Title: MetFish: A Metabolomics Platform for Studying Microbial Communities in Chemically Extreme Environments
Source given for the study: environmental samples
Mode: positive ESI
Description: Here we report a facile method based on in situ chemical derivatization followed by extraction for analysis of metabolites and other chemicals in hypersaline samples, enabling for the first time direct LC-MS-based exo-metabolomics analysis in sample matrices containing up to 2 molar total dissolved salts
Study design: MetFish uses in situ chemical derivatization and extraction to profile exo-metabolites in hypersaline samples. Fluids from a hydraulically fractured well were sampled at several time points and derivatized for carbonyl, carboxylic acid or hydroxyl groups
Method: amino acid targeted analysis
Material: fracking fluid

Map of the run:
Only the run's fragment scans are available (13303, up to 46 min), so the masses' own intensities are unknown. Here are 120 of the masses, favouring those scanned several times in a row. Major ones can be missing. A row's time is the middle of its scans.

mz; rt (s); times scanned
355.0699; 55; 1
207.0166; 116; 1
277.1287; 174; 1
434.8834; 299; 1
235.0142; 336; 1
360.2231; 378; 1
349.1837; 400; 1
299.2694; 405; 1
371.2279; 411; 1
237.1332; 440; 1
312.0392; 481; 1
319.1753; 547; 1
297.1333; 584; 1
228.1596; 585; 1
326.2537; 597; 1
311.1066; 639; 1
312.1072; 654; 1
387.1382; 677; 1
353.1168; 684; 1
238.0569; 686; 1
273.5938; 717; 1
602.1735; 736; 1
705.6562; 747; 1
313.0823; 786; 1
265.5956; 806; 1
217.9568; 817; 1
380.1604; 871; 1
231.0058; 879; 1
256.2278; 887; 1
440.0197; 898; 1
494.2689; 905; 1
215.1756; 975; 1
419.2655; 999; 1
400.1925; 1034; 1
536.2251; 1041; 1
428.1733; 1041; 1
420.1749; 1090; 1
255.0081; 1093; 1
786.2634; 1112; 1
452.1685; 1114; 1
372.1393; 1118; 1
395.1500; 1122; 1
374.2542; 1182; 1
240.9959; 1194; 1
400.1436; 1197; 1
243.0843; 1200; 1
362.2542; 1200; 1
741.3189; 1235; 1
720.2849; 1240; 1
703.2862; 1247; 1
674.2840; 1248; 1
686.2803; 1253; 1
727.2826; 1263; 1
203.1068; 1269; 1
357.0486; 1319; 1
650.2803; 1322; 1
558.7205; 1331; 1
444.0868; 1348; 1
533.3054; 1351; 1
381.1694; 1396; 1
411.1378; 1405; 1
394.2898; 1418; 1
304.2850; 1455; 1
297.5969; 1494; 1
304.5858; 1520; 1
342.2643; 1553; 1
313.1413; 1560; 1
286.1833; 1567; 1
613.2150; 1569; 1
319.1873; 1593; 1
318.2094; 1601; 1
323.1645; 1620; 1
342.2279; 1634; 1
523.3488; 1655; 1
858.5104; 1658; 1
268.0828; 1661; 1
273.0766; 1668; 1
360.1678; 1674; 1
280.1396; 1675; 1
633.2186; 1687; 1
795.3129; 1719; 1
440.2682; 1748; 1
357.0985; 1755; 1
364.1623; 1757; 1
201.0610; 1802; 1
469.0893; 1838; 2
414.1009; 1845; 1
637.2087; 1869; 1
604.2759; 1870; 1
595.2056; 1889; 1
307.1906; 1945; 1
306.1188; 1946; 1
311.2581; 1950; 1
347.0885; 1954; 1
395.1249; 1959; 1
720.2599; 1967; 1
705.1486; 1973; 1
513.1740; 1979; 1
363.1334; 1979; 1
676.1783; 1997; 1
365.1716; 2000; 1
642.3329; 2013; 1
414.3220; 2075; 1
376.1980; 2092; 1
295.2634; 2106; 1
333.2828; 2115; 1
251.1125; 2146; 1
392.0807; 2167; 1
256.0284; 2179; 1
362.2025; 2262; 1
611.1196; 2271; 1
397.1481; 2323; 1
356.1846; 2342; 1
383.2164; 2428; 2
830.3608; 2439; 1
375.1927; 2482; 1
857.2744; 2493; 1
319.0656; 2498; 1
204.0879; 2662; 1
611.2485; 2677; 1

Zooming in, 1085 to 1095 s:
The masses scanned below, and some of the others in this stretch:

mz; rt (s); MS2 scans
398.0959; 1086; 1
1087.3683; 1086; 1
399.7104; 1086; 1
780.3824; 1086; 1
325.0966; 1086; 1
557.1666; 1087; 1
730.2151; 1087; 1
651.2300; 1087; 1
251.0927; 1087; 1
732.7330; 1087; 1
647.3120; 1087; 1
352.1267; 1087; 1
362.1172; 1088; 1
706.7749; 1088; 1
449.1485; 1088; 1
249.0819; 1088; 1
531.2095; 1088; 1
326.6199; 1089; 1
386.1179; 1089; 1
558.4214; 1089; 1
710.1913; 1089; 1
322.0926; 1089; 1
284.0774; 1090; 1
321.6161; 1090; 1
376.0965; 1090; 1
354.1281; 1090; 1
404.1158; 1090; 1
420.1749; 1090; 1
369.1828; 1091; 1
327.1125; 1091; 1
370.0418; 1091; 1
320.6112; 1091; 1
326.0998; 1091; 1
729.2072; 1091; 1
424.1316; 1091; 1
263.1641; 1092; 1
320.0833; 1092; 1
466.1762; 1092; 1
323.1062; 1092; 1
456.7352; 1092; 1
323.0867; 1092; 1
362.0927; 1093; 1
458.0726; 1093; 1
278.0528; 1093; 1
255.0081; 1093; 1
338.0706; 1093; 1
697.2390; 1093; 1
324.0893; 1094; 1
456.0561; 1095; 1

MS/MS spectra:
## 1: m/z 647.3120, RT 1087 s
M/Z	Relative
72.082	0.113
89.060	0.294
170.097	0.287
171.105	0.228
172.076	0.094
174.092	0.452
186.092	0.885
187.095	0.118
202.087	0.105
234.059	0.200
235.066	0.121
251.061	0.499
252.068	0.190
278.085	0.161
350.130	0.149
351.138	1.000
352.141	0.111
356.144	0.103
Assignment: Low-mass fragments fit 89.060 C4H9O2+, 72.082 C4H10N+. Formula: undetermined. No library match.

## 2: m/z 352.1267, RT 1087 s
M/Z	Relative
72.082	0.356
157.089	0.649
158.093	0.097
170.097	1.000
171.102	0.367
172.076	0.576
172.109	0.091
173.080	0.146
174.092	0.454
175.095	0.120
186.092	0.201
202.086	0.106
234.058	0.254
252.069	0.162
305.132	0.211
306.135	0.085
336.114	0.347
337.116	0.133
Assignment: Low-mass fragments fit 172.109 C7H14N3O2+, 72.082 C4H10N+. Formula: undetermined. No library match.

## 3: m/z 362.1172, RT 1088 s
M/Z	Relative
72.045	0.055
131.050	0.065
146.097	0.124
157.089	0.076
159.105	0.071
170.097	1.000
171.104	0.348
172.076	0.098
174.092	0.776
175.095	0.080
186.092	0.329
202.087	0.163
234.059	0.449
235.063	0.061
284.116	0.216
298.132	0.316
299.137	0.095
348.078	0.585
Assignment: C17H20N3O4S+; most likely C17H19N3O4S as [M+H]+. No structure assigned.
Assigned peaks: m/z 72.045 C3H6NO+; m/z 131.050 C9H7O+; m/z 146.097 C10H12N+; m/z 172.076 C11H10NO+ (C6H10N2O3S lost); m/z 186.092 C12H12NO+ (C5H8N2O3S lost); m/z 202.087 C12H12NO2+ (C5H8N2O2S lost); m/z 234.059 C12H12NO2S+ (C5H8N2O2 lost); m/z 284.116 C16H16N2O3+•; m/z 298.132 C17H18N2O3+•

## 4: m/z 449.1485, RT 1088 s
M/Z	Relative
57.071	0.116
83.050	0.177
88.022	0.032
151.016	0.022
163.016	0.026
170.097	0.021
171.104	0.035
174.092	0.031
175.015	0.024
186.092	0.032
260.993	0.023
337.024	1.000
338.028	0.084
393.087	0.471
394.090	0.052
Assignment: Ion formula probably C19H31O8P2+.
Assigned peaks: m/z 57.071 C4H9+; m/z 83.050 C5H7O+; m/z 337.024 C11H15O8P2+ (C8H16 lost); m/z 393.087 C15H23O8P2+ (C4H8 lost)
Candidates for C19H30O8P2 [M+H]+, with the chance of each: 0.51 CC(C)(C)c1ccc(OP2(=O)OCC3(COP(=O)(O)OC3)CO2)c(C(C)(C)C)c1; 0.49 something else

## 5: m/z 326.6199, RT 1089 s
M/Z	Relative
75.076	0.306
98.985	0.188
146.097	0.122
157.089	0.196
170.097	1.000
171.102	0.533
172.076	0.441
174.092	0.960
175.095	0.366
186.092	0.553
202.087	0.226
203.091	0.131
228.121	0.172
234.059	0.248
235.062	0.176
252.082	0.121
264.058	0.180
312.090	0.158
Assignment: Formula: undetermined. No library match.

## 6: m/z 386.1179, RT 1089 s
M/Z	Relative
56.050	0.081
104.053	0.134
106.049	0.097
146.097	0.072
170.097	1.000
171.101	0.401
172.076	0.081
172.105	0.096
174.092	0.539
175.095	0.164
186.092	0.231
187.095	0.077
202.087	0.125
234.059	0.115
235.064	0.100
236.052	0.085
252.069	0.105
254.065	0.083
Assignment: Low-mass fragments fit 146.097 C10H12N+, 56.050 C3H6N+. Ranked ion formulas (unconfirmed): C19H20N3O4S+, score 0.49. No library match.

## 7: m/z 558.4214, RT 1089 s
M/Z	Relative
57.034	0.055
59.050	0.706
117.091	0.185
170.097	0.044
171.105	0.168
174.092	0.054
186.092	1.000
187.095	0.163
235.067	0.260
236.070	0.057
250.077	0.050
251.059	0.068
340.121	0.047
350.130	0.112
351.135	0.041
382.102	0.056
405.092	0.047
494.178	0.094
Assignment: Ion formula probably C27H60NO10+.
Assigned peaks: m/z 57.034 C3H5O+; m/z 59.050 C3H7O+; m/z 117.091 C6H13O2+; m/z 186.092 C12H12NO+

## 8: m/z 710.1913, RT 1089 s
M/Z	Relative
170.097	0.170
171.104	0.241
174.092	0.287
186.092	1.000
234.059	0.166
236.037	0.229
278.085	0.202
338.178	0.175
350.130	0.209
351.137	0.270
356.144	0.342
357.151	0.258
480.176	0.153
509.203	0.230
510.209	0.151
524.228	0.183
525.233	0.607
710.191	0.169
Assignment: Formula: undetermined. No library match.

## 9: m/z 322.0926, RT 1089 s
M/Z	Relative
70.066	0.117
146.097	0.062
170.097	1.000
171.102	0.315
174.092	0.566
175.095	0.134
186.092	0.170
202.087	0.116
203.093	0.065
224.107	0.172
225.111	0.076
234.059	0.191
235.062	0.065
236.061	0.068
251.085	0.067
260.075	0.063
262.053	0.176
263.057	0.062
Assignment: Low-mass fragments fit 146.097 C10H12N+, 70.066 C4H8N+. Formula: undetermined. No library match.

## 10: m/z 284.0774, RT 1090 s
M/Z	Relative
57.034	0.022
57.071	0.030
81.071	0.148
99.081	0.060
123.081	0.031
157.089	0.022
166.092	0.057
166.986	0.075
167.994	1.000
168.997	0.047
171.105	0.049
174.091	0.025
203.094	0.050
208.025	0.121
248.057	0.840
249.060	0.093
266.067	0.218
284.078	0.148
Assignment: C13H18NO2S2+; most likely C13H17NO2S2 as [M+H]+. No structure assigned.
Assigned peaks: m/z 81.071 C6H9+; m/z 99.081 C6H11O+ (C7H7NOS2 lost); m/z 167.994 C7H6NS2+ (C6H12O2 lost); m/z 208.025 C10H10NS2+ (C3H8O2 lost); m/z 248.057 C13H14NS2+ (2 H2O lost); m/z 266.067 C13H16NOS2+ (H2O lost); m/z 284.078 C13H18NO2S2+ (precursor)

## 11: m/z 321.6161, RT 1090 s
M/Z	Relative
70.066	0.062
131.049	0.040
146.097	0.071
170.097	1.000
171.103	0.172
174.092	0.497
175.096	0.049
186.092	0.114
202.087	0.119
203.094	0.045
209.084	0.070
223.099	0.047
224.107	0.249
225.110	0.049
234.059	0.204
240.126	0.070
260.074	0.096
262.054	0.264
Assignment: Low-mass fragments fit 70.066 C4H8N+. Formula: undetermined. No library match.

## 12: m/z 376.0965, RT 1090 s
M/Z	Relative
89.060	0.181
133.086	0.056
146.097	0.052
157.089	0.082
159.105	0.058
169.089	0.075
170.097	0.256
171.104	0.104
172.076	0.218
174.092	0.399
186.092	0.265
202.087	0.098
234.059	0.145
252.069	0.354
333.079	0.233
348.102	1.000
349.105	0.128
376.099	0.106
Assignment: Precursor loses CO to 348.102. Ranked ion formulas (unconfirmed): C17H18N3O5S+, score 0.82. Top candidate: [M+H]+ of C17H17N3O5S. If C17H18N3O5S+: assigned ions: 348.102 C16H18N3O4S+, 252.069 C12H14NO3S+, 234.059 C12H12NO2S+, 202.087 C12H12NO2+, 186.092 C12H12NO+, 172.076 C11H10NO+, 146.097 C10H12N+. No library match.

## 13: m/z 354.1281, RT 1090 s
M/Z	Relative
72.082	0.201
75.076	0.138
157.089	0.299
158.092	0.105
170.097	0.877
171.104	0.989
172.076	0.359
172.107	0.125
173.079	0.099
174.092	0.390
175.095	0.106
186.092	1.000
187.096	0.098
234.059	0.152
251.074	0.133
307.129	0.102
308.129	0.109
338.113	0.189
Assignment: C19H20N3O2S+; most likely C19H19N3O2S as [M+H]+. No structure assigned.
Assigned peaks: m/z 72.082 C4H10N+; m/z 157.089 C11H11N+•; m/z 172.076 C11H10NO+ (C8H10N2OS lost); m/z 186.092 C12H12NO+ (C7H8N2OS lost); m/z 234.059 C12H12NO2S+ (C7H8N2 lost); m/z 251.074 C11H13N3O2S+•
Candidates for C19H19N3O2S [M+H]+, with the chance of each: 0.22 CN(C)c1cccc2c(S(=O)(=O)NN=Cc3ccccc3)cccc12; 0.78 something else

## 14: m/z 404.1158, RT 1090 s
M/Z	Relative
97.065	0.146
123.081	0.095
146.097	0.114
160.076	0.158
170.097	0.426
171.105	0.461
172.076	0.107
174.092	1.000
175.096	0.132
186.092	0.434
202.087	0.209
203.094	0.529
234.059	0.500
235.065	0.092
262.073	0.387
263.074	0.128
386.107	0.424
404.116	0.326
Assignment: Ion formula probably C20H22NO6S+.
Assigned peaks: m/z 97.065 C6H9O+; m/z 123.081 C8H11O+; m/z 146.097 C10H12N+; m/z 160.076 C10H10NO+; m/z 172.076 C11H10NO+; m/z 186.092 C12H12NO+; m/z 202.087 C12H12NO2+; m/z 203.094 C12H13NO2+•; m/z 234.059 C12H12NO2S+ (C8H10O4 lost); m/z 262.073 C13H12NO5+ (C7H10OS lost); m/z 386.107 C20H20NO5S+ (H2O lost); m/z 404.116 C20H22NO6S+ (precursor)

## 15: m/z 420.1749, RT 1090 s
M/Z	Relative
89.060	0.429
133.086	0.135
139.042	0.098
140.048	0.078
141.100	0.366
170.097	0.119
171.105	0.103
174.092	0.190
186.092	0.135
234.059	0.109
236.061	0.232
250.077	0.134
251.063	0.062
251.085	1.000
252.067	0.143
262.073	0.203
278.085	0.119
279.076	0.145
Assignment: Low-mass fragments fit 89.060 C4H9O2+. Ranked ion formulas (unconfirmed): C18H27N3NaO7+, score 0.08. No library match.

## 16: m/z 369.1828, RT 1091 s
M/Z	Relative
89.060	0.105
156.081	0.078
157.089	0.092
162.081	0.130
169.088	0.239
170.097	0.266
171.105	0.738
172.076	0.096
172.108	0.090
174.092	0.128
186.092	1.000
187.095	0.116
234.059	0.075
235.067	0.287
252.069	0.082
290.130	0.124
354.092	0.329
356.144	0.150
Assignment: Low-mass fragments fit 156.081 C11H10N+, 89.060 C4H9O2+. Formula: undetermined. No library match.

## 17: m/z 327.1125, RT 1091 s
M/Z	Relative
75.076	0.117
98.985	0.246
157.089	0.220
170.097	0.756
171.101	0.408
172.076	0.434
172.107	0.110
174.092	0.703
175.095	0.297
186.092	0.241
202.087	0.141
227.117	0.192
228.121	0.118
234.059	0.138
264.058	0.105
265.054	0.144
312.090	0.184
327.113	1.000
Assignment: Formula: undetermined. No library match.

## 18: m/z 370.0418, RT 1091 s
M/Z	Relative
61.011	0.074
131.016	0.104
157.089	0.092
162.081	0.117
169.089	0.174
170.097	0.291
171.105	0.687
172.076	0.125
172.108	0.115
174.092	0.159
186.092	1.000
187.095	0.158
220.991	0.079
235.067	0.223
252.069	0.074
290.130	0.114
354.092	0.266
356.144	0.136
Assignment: Ranked ion formulas (unconfirmed): C18H13ClN3O2S+, score 0.39. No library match.

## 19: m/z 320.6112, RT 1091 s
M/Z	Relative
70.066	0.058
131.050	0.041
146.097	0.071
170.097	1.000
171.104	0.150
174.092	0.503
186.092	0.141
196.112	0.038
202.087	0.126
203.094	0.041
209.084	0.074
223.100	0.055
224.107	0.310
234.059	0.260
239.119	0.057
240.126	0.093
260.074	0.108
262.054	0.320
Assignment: Low-mass fragments fit 70.066 C4H8N+. Formula: undetermined. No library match.

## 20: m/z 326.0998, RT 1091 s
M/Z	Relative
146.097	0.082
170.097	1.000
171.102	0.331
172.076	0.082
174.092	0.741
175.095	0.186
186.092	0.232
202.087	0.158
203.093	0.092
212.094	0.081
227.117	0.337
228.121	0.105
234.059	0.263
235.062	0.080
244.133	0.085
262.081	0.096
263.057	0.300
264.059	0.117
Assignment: Low-mass fragments fit 146.097 C10H12N+. Formula: undetermined. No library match.

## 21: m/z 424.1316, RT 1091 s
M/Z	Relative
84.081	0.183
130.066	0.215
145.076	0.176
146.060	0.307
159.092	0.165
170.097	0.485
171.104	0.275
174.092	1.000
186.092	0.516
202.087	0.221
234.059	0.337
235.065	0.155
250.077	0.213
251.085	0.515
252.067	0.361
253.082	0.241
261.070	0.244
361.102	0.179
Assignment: Low-mass fragments fit 145.076 C9H9N2+, 130.066 C9H8N+, 84.081 C5H10N+. Formula: undetermined. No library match.

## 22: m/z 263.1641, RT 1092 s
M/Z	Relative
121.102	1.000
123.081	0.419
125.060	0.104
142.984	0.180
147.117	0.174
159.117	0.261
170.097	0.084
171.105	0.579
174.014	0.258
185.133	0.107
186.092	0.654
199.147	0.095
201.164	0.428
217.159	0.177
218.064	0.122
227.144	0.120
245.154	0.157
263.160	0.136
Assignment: Composition C16H23O3+; not identified further.
Assigned peaks: m/z 121.102 C9H13+ (C7H10O3 lost); m/z 123.081 C8H11O+ (C8H12O2 lost); m/z 125.060 C7H9O2+ (C9H14O lost); m/z 147.117 C11H15+ (C5H8O3 lost); m/z 159.117 C12H15+ (C4H8O3 lost); m/z 185.133 C14H17+ (C2H6O3 lost); m/z 201.164 C15H21+ (CH2O3 lost); m/z 217.159 C15H21O+ (CH2O2 lost); m/z 227.144 C16H19O+ (2 H2O lost); m/z 245.154 C16H21O2+ (H2O lost)

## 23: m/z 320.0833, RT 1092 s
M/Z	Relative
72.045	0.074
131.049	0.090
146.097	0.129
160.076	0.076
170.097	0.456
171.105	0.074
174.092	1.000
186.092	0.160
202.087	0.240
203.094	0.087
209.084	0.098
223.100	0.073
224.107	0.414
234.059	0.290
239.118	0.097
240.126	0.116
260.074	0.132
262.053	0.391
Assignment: Probably not a sample metabolite as such: calcium adduct ion, CaC11H22NO5S+.

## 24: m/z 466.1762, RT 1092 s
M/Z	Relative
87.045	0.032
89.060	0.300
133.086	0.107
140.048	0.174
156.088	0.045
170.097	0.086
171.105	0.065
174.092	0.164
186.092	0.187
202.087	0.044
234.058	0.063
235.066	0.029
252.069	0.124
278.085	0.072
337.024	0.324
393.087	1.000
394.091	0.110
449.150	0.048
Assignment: Ion formula probably C19H34NO8P2+. This ion alone may not settle the call.
Assigned peaks: m/z 89.060 C4H9O2+; m/z 133.086 C6H13O3+; m/z 186.092 C12H12NO+; m/z 202.087 C12H12NO2+; m/z 337.024 C11H15O8P2+ (C8H19N lost); m/z 393.087 C15H23O8P2+ (C4H11N lost); m/z 449.150 C19H31O8P2+ (NH3 lost)

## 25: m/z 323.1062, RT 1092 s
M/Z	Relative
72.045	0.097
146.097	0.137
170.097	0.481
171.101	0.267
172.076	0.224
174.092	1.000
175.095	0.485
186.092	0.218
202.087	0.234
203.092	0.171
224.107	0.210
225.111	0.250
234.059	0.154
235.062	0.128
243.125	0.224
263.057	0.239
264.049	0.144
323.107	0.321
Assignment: Low-mass fragments fit 146.097 C10H12N+, 72.045 C3H6NO+. Formula: undetermined. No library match.

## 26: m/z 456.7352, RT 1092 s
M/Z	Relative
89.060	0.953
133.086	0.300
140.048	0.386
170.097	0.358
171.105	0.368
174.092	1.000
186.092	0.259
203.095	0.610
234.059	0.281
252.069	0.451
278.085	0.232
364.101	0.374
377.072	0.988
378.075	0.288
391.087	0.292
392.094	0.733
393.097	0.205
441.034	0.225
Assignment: Low-mass fragments fit 89.060 C4H9O2+. Formula: undetermined. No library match.

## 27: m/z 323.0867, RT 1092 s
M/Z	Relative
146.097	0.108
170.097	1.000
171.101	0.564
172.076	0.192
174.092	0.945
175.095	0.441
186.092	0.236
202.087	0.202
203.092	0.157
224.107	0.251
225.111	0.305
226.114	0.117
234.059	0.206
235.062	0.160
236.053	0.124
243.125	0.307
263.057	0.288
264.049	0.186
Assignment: Precursor loses H3PO4 to 225.111. Formula: undetermined. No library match.

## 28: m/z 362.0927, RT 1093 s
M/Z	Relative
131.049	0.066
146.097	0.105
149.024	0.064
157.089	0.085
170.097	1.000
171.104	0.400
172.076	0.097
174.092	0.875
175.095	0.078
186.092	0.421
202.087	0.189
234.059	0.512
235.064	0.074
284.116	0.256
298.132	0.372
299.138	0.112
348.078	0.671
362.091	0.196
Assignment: Ion formula probably C15H16N5O4S+.
Assigned peaks: m/z 131.049 C9H7O+; m/z 146.097 C10H12N+; m/z 149.024 C8H5O3+; m/z 172.076 C11H10NO+ (C4H6N4O3S lost); m/z 186.092 C12H12NO+ (C3H4N4O3S lost); m/z 202.087 C12H12NO2+ (C3H4N4O2S lost); m/z 234.059 C12H12NO2S+ (C3H4N4O2 lost); m/z 284.116 C14H14N5O2+ (CH2O2S lost); m/z 298.132 C15H16N5O2+ (O2S lost); m/z 348.078 C14H14N5O4S+ (CH2 lost); m/z 362.091 C15H16N5O4S+ (precursor)
Candidates for C15H15N5O4S [M+H]+, with the chance of each: 0.10 CN(C)c1cccc2c(S(=O)(=O)Nc3n[nH]c(C(=O)O)n3)cccc12 (in silico); 0.90 something else

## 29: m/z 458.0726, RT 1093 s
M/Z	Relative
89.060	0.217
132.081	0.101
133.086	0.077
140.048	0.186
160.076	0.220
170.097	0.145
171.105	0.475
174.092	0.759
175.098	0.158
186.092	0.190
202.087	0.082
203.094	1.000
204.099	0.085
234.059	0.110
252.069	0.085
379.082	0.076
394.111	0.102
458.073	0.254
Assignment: Low-mass fragments fit 132.081 C9H10N+, 89.060 C4H9O2+. Formula: undetermined. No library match.

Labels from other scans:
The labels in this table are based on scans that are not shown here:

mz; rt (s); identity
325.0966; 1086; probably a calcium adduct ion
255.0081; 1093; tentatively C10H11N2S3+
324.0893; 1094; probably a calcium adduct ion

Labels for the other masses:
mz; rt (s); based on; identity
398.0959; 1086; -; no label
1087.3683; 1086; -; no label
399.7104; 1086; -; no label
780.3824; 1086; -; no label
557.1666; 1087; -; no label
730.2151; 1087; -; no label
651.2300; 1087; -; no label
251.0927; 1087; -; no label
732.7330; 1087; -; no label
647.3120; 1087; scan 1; no label
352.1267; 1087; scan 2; no label
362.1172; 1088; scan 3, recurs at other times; probably C17H19N3O4S [M+H]+ (perhaps background, or a peak's tail)
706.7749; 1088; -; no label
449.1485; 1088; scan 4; tentatively C19H31O8P2+
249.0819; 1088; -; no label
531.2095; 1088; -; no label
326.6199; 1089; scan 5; no label
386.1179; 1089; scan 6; no label
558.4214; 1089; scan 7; tentatively C27H60NO10+
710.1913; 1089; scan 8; no label
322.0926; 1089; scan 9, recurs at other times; no label (perhaps background, or a peak's tail)
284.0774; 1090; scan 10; probably C13H17NO2S2 [M+H]+
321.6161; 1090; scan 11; no label
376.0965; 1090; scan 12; no label
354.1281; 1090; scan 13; probably C19H19N3O2S [M+H]+
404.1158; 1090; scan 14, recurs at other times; tentatively C20H22NO6S+ (perhaps background, or a peak's tail)
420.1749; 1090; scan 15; no label
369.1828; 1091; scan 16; no label
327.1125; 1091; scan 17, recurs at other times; no label (perhaps background, or a peak's tail)
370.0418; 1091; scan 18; no label
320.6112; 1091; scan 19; no label
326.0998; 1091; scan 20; no label
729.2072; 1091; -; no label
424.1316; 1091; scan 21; no label
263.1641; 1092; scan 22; C16H23O3+
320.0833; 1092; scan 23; probably a calcium adduct ion
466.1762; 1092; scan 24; tentatively C19H34NO8P2+
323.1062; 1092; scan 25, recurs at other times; no label (perhaps background, or a peak's tail)
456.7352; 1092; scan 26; no label
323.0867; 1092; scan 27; no label
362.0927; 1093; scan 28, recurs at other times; tentatively C15H16N5O4S+ (perhaps background, or a peak's tail)
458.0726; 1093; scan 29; no label
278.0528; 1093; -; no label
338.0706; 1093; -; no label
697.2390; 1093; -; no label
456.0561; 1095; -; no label